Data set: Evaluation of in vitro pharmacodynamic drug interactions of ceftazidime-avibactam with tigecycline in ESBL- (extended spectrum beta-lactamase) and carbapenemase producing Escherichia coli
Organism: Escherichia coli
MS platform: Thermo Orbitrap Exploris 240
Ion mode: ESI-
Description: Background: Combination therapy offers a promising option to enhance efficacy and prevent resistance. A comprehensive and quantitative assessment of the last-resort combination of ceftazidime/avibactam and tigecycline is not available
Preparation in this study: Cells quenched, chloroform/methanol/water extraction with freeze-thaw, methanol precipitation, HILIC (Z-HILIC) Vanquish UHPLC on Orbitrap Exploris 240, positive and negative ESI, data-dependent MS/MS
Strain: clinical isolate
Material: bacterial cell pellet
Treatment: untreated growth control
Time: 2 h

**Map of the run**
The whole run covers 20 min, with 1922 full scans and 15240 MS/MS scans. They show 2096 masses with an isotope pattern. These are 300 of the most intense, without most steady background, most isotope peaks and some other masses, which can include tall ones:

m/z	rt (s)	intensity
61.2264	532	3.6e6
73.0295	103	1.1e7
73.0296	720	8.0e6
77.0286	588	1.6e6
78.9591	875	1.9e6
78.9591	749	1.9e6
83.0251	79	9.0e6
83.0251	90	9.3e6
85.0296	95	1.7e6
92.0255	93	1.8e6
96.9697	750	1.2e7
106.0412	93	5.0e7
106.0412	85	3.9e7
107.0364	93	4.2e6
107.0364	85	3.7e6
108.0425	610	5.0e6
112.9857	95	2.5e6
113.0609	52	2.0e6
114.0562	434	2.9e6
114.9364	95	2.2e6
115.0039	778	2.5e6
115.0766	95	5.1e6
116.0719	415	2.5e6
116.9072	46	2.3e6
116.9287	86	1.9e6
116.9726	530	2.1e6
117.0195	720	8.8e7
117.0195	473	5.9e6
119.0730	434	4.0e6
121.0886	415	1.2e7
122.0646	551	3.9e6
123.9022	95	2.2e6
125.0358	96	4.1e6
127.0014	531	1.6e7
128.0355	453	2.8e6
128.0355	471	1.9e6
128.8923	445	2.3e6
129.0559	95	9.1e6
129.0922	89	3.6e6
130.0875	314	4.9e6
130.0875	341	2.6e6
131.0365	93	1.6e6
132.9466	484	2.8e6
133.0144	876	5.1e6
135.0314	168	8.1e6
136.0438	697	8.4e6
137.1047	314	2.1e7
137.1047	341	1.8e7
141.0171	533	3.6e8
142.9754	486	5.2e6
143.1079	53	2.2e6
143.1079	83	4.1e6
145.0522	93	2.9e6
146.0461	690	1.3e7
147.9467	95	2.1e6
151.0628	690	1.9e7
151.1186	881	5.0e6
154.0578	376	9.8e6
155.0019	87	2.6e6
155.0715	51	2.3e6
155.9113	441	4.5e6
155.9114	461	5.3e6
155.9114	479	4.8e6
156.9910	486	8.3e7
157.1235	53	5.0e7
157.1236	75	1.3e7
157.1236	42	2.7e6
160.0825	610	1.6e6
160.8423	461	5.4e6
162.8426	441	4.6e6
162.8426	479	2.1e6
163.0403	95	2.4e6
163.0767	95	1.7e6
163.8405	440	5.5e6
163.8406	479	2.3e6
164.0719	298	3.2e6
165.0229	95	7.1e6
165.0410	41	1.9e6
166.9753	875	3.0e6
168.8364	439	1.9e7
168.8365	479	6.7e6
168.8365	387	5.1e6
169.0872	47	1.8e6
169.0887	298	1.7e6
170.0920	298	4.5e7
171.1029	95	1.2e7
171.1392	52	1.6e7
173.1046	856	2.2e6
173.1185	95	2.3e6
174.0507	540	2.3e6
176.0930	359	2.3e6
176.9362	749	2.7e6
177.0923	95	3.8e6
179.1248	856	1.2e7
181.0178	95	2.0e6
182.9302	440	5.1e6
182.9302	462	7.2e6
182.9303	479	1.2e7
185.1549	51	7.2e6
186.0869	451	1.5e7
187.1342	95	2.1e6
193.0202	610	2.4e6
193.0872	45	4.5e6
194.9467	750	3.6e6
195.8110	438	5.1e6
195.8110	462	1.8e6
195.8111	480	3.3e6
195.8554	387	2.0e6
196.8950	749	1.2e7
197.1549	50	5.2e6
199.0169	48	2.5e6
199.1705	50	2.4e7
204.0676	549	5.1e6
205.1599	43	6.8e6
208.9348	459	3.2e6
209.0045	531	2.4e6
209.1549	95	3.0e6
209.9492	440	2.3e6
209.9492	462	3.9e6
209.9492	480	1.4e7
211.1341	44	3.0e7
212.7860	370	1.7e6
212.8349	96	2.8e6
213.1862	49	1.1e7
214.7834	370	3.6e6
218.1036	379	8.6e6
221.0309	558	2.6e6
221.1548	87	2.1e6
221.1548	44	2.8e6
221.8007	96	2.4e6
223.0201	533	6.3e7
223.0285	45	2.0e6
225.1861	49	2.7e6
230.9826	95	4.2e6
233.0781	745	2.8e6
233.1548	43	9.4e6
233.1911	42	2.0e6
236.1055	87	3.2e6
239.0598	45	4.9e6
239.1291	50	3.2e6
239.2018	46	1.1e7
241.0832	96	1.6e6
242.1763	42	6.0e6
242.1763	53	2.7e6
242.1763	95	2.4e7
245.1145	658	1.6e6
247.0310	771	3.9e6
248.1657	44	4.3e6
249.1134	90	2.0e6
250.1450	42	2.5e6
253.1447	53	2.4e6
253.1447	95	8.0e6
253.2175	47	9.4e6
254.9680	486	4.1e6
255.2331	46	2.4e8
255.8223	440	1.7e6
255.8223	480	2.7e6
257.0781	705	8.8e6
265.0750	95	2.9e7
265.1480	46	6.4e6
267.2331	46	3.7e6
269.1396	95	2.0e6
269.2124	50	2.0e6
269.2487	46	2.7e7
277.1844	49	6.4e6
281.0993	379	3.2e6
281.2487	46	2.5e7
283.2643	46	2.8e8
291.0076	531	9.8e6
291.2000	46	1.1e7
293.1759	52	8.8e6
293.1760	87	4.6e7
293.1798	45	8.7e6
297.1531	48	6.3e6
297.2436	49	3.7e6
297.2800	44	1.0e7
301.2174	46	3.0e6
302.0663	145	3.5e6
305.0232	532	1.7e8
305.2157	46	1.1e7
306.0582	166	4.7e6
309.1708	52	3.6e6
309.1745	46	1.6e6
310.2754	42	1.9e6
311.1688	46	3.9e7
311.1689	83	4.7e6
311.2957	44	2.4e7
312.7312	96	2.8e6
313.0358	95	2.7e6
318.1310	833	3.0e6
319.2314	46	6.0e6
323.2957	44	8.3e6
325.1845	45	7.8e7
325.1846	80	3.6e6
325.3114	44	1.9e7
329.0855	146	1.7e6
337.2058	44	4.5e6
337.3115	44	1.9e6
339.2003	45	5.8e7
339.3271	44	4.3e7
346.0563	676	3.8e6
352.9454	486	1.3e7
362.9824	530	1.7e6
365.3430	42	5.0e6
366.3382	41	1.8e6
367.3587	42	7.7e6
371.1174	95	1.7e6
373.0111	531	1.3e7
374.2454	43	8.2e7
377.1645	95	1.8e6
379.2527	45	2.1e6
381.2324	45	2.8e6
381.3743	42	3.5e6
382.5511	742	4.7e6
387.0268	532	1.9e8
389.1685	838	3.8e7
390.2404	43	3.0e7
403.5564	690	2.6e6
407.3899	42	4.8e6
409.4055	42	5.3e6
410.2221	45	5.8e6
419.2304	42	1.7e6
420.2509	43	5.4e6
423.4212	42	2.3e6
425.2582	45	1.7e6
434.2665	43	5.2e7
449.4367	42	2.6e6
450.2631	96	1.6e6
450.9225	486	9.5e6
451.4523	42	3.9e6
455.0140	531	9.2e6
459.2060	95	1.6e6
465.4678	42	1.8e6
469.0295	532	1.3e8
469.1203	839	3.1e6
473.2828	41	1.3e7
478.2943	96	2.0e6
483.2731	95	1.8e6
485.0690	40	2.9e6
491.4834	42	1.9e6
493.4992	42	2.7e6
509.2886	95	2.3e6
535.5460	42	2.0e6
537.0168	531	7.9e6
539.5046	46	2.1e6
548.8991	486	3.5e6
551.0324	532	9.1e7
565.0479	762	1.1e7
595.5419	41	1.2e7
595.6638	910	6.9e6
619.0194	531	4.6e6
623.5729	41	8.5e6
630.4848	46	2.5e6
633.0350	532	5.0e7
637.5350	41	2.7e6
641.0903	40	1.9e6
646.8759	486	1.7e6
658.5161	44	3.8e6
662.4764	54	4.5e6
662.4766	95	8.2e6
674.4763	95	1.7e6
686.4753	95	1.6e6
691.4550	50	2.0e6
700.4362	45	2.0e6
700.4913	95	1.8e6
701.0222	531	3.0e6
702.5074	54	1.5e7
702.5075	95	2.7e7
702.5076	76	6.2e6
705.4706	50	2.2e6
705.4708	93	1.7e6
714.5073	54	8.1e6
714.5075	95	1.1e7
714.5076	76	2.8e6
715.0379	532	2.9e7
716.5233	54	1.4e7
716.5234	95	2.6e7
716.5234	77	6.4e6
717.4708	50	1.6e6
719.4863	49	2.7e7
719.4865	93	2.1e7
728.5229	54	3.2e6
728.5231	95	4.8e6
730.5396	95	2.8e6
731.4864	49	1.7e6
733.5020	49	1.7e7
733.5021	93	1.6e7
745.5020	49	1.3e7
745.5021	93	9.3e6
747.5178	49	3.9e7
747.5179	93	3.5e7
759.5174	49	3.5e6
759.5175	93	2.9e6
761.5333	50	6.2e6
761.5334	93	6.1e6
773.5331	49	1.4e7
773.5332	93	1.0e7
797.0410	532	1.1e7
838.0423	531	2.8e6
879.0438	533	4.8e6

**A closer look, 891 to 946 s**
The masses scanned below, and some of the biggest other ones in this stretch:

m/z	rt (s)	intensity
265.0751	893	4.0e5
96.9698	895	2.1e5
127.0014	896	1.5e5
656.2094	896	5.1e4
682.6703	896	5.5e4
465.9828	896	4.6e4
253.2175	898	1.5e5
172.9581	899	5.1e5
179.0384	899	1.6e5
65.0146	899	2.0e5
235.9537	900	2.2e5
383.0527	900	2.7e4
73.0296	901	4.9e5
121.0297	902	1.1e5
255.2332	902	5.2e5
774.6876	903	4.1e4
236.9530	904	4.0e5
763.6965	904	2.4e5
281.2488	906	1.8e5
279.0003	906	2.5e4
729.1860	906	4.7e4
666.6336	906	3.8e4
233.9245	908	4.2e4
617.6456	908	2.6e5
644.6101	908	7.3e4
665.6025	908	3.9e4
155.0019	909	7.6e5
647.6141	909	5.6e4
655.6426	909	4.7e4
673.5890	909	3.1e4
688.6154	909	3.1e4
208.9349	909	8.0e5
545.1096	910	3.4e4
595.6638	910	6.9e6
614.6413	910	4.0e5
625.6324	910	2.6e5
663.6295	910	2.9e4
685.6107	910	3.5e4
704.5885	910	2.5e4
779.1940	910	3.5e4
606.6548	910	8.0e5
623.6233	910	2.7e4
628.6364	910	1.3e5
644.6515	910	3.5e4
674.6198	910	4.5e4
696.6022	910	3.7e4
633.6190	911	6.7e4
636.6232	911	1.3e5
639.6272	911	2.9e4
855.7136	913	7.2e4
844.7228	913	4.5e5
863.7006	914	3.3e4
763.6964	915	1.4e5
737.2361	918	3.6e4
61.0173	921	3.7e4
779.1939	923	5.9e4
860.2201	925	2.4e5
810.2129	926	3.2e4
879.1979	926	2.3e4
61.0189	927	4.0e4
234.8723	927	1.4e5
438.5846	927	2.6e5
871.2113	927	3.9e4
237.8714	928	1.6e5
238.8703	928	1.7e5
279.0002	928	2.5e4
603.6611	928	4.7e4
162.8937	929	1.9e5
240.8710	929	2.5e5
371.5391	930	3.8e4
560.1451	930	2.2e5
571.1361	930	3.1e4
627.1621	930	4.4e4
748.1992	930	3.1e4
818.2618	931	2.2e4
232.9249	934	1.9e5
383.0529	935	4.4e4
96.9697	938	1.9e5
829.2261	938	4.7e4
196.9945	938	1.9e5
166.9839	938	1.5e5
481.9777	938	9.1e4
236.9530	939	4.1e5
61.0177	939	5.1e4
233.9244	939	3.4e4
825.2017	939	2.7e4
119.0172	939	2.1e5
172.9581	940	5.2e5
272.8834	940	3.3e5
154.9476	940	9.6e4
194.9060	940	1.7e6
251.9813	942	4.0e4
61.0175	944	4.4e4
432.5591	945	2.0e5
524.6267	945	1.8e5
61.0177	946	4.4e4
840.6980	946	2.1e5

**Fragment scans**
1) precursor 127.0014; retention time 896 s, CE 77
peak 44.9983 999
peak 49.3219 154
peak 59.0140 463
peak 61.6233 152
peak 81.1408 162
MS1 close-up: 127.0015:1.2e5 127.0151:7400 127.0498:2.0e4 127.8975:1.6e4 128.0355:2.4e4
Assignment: Likely salt cluster ion: C3H4O4Na-.

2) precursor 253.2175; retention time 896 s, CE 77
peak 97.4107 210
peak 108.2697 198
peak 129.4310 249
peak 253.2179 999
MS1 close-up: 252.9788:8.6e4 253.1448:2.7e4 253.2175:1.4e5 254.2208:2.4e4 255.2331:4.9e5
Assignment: Composition C16H29O2-; not identified further. A better scan would help confirm this.

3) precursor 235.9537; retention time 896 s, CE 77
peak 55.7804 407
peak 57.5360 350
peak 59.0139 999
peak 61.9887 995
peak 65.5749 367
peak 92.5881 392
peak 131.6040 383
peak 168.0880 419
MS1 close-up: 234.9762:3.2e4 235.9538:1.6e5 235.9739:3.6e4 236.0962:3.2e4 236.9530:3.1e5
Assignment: Likely inorganic or metal-containing ion. A better scan would help confirm this.

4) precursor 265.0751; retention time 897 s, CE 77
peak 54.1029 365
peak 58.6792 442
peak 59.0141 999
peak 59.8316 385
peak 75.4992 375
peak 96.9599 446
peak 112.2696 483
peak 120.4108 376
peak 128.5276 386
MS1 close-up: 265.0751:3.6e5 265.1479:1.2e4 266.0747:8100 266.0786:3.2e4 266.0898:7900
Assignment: Tentative composition C10H17O6S-. A better scan would help confirm this. Some main peaks are unassigned, so the spectrum may be mixed.

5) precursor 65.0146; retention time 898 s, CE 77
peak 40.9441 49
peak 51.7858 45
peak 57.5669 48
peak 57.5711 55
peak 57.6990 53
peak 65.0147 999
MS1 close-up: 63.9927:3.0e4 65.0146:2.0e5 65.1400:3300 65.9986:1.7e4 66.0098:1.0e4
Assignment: Composition C3HN2-; not identified further. A better scan would help confirm this.

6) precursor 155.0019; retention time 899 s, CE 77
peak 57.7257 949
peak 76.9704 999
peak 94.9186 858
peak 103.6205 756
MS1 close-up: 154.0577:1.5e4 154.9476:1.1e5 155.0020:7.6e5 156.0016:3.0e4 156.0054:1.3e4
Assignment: Composition C3H7O5S-; not identified further. A better scan would help confirm this.

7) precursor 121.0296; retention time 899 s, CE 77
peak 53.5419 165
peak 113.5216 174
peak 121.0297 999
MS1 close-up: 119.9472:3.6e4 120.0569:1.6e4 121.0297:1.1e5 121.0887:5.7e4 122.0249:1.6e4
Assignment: Tentative composition C7H5O2-. A better scan would help confirm this.

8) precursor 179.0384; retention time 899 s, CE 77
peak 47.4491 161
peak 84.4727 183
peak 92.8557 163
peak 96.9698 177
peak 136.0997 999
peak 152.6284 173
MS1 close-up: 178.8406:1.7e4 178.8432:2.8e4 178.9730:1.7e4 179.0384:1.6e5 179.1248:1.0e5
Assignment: Tentative composition C6H11O4S-. Another ion of the same compound would help confirm this. Some main peaks are unassigned, so the spectrum may be mixed. The spectrum may be mixed.

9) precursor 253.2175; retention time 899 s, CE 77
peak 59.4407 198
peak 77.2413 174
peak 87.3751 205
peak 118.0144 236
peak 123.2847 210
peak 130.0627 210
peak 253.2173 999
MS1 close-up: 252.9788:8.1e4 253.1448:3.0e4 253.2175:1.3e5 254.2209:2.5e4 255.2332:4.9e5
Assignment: Composition C16H29O2-; not identified further. A better scan would help confirm this. Some main peaks are unassigned, so the spectrum may be mixed.

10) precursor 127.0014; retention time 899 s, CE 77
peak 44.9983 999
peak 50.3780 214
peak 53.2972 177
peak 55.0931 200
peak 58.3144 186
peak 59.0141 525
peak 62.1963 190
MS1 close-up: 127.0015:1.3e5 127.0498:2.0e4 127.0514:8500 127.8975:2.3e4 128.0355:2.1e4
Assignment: Likely salt cluster ion: C3H4O4Na-.

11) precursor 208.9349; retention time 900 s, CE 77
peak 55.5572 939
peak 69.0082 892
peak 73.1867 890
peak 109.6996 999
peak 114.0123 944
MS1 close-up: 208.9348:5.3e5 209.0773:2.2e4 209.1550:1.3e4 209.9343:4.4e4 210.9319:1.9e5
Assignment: Tentative composition C2H6ClO5S2-. Another ion of the same compound would help confirm this. Some main peaks are unassigned, so the spectrum may be mixed.

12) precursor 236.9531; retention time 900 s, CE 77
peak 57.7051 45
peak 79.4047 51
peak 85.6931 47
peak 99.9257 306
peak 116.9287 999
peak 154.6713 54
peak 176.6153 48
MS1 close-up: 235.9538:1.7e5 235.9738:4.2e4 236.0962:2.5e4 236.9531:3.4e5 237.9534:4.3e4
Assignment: Likely inorganic or metal-containing ion. A better scan would help confirm this.

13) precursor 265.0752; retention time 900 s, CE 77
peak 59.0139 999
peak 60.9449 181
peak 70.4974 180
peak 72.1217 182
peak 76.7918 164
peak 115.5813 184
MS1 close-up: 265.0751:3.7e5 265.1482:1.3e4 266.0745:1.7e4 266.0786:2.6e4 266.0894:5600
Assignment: Tentative composition C10H17O6S-. A better scan would help confirm this.

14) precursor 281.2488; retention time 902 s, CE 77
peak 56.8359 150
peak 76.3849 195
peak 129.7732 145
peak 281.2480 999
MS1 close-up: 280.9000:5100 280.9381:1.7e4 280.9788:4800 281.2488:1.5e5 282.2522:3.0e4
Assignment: Composition C18H33O2-; not identified further. A better scan would help confirm this.

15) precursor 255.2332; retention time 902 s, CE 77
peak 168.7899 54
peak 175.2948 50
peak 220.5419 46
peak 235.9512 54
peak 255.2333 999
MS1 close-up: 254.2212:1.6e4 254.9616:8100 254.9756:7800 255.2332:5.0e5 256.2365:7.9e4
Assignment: Tentative composition C16H31O2-. A better scan would help confirm this.

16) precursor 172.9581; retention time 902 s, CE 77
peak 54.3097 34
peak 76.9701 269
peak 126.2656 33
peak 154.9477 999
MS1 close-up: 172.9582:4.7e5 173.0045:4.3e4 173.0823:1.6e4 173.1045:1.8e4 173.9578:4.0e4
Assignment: Tentative composition C2H5O5S2-. A better scan would help confirm this.

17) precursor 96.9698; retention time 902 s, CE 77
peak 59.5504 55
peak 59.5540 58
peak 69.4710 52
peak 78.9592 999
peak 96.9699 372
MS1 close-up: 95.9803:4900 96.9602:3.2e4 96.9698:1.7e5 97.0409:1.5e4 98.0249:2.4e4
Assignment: Tentative composition CH2ClO3-. A better scan would help confirm this.
Chance of each structure for CH3ClO3 [M-H]-: 22% chloromethanetriol, OC(O)(O)Cl | 78% something else

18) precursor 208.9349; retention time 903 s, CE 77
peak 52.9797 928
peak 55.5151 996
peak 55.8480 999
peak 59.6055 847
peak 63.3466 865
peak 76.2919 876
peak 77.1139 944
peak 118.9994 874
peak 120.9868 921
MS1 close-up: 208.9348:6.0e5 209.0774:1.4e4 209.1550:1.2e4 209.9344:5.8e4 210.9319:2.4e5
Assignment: Tentative composition C2H6ClO5S2-. Another ion of the same compound would help confirm this. Some main peaks are unassigned, so the spectrum may be mixed.

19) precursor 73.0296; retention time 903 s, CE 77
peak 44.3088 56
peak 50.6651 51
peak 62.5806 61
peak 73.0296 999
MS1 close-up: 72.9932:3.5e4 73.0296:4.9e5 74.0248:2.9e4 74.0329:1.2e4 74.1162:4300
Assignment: Composition C3H5O2-; not identified further. A better scan would help confirm this.

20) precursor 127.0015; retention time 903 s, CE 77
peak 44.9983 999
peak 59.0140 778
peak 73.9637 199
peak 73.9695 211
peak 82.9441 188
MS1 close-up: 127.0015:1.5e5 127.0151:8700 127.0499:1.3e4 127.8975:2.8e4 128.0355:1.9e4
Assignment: Likely salt cluster ion: C3H4O4Na-. A better scan would help confirm this.

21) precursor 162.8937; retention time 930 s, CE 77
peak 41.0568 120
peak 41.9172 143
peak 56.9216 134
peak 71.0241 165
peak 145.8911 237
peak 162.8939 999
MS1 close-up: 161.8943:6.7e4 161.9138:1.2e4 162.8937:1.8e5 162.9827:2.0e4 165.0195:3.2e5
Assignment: Likely inorganic or metal-containing ion.

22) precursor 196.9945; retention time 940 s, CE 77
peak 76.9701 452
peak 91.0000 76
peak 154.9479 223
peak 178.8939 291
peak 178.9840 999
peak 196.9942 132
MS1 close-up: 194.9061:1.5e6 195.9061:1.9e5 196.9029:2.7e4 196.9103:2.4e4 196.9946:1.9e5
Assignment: Likely inorganic or metal-containing ion.

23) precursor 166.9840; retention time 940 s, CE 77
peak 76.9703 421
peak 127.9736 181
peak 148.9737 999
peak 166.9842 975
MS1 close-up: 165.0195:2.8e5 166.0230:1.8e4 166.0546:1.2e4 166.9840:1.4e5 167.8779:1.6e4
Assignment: Tentative composition C4H7O3S2-. A better scan would help confirm this.
Chance of each structure for C4H8O3S2 [M-H]-: 6% 2,3-bis(sulfanyl)oxolane-2,4-diol, OC1COC(O)(S)C1S | 4% CSS(=O)(=O)C=CCO (in silico) | 90% something else

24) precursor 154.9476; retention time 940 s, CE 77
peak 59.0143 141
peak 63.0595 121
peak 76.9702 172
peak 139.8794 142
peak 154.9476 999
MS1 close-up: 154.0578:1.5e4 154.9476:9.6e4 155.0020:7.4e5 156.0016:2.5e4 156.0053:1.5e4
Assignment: Tentative composition C2H3O4S2-. A better scan would help confirm this. The spectrum may be mixed.

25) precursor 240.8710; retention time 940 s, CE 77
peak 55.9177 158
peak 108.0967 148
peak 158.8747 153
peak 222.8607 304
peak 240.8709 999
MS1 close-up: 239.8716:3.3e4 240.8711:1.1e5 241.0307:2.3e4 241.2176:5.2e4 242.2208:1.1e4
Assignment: Likely inorganic or metal-containing ion.

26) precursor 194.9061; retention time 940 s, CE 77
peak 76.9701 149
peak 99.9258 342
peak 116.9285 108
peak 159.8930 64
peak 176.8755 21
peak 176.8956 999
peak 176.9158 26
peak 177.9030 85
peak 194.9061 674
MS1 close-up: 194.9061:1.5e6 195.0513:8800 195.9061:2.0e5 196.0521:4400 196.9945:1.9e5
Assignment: Likely inorganic or metal-containing ion.

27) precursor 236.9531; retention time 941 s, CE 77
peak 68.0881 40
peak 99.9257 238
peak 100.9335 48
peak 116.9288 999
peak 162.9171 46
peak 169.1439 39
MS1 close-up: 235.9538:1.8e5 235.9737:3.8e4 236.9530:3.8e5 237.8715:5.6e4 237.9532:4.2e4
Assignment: Likely inorganic or metal-containing ion. A better scan would help confirm this.

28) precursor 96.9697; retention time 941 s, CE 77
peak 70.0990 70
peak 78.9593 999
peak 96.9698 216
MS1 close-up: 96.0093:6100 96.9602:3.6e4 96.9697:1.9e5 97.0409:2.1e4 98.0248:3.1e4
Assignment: Tentative composition CH2ClO3-. A better scan would help confirm this.
Chance of each structure for CH3ClO3 [M-H]-: 22% chloromethanetriol, OC(O)(O)Cl | 78% something else

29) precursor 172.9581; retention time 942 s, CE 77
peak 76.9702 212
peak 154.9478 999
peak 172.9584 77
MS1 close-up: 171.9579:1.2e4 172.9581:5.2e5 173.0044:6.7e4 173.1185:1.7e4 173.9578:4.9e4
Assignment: Tentative composition C2H5O5S2-. A better scan would help confirm this.

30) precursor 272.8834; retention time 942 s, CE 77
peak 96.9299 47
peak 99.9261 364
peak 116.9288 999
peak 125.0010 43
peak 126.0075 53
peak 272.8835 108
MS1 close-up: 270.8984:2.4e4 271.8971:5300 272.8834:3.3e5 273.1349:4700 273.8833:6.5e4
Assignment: Likely inorganic or metal-containing ion.

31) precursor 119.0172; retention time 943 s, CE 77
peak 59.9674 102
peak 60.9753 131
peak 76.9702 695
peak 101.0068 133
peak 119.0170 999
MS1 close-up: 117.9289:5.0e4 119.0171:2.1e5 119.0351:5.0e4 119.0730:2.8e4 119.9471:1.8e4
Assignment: Fragments: 101.0068 C4H5OS-, 76.9702 CHO2S-, 60.9753 CHOS-. Tentative composition C4H7O2S-. Likely class: Sulfonyls.

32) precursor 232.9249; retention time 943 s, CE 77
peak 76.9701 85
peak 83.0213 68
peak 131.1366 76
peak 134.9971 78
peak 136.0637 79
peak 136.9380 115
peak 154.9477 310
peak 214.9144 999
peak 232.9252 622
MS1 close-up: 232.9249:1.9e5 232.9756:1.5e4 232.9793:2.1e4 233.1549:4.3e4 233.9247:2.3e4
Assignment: Likely inorganic or metal-containing ion.

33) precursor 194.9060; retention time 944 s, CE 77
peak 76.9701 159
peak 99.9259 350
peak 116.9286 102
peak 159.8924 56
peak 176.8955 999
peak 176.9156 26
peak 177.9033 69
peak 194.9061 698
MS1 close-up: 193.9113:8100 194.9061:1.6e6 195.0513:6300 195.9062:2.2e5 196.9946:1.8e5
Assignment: Likely inorganic or metal-containing ion.

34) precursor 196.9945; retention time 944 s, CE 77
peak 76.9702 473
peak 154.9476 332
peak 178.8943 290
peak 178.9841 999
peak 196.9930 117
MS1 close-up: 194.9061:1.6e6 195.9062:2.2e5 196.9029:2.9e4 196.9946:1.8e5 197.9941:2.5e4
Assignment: Likely inorganic or metal-containing ion.

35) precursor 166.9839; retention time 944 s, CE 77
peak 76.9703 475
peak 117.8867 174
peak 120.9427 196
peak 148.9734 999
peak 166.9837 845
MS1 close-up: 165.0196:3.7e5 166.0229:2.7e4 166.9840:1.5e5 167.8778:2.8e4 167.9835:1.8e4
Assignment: Likely inorganic or metal-containing ion.

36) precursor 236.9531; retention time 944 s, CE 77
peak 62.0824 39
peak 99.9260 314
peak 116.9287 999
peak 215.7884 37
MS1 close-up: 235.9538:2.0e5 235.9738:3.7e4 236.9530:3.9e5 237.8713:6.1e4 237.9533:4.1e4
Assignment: Likely inorganic or metal-containing ion. A better scan would help confirm this.

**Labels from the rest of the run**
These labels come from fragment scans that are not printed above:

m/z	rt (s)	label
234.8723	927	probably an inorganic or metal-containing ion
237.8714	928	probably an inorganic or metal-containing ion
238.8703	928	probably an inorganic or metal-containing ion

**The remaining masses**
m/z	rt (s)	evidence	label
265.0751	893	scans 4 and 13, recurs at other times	tentatively C10H17O6S- (the spectrum may be mixed) (perhaps background, or a peak's tail)
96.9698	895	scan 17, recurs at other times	tentatively CH2ClO3- (perhaps background, or a peak's tail)
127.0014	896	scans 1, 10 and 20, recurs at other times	probably a salt cluster ion (perhaps background, or a peak's tail)
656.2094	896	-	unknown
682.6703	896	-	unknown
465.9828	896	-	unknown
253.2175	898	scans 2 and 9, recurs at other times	probably C16H29O2- (perhaps background, or a peak's tail)
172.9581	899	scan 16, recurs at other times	tentatively C2H5O5S2- (perhaps background, or a peak's tail)
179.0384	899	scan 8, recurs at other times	tentatively C6H11O4S- (the spectrum may be mixed) (perhaps background, or a peak's tail)
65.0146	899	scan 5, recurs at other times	probably C3HN2- (perhaps background, or a peak's tail)
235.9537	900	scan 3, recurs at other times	probably an inorganic or metal-containing ion (perhaps background, or a peak's tail)
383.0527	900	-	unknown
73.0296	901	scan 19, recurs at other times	probably C3H5O2- (perhaps background, or a peak's tail)
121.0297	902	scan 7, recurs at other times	tentatively C7H5O2- (perhaps background, or a peak's tail)
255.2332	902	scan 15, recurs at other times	tentatively C16H31O2- (perhaps background, or a peak's tail)
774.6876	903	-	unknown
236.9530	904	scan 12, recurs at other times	probably an inorganic or metal-containing ion (perhaps background, or a peak's tail)
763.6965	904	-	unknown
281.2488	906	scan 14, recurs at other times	probably C18H33O2- (perhaps background, or a peak's tail)
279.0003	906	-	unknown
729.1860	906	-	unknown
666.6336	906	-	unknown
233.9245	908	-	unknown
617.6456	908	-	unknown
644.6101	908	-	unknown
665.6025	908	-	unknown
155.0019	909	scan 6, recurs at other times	probably C3H7O5S- (perhaps background, or a peak's tail)
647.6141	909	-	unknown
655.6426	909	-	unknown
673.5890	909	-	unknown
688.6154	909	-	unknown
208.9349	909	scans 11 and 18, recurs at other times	tentatively C2H6ClO5S2- (the spectrum may be mixed) (perhaps background, or a peak's tail)
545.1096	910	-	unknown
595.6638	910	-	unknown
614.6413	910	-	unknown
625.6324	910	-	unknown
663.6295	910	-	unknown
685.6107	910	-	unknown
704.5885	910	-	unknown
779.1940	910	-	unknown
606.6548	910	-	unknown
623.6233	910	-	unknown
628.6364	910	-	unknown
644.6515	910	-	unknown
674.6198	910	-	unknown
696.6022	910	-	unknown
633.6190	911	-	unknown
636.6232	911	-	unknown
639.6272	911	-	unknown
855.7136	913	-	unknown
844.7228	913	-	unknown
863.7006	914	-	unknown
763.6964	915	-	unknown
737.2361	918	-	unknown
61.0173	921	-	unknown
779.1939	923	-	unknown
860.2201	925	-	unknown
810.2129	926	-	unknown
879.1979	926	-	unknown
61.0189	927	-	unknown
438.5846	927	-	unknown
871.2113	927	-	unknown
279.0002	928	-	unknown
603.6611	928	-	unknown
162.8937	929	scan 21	probably an inorganic or metal-containing ion
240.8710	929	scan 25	probably an inorganic or metal-containing ion
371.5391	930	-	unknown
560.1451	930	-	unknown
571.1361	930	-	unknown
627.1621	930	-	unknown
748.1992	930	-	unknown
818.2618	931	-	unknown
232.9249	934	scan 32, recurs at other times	probably an inorganic or metal-containing ion (perhaps background, or a peak's tail)
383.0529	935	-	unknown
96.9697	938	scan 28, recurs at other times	tentatively CH2ClO3- (perhaps background, or a peak's tail)
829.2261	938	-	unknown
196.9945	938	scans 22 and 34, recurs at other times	probably an inorganic or metal-containing ion (perhaps background, or a peak's tail)
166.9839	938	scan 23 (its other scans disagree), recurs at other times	tentatively C4H7O3S2- (perhaps background, or a peak's tail)
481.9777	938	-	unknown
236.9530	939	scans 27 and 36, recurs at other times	probably an inorganic or metal-containing ion (perhaps background, or a peak's tail)
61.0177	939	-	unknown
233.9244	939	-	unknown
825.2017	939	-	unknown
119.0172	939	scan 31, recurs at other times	tentatively C4H7O2S- (perhaps background, or a peak's tail)
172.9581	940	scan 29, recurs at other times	tentatively C2H5O5S2- (perhaps background, or a peak's tail)
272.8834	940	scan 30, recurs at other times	probably an inorganic or metal-containing ion (perhaps background, or a peak's tail)
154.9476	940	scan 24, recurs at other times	tentatively C2H3O4S2- (the spectrum may be mixed) (perhaps background, or a peak's tail)
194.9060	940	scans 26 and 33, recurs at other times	probably an inorganic or metal-containing ion (perhaps background, or a peak's tail)
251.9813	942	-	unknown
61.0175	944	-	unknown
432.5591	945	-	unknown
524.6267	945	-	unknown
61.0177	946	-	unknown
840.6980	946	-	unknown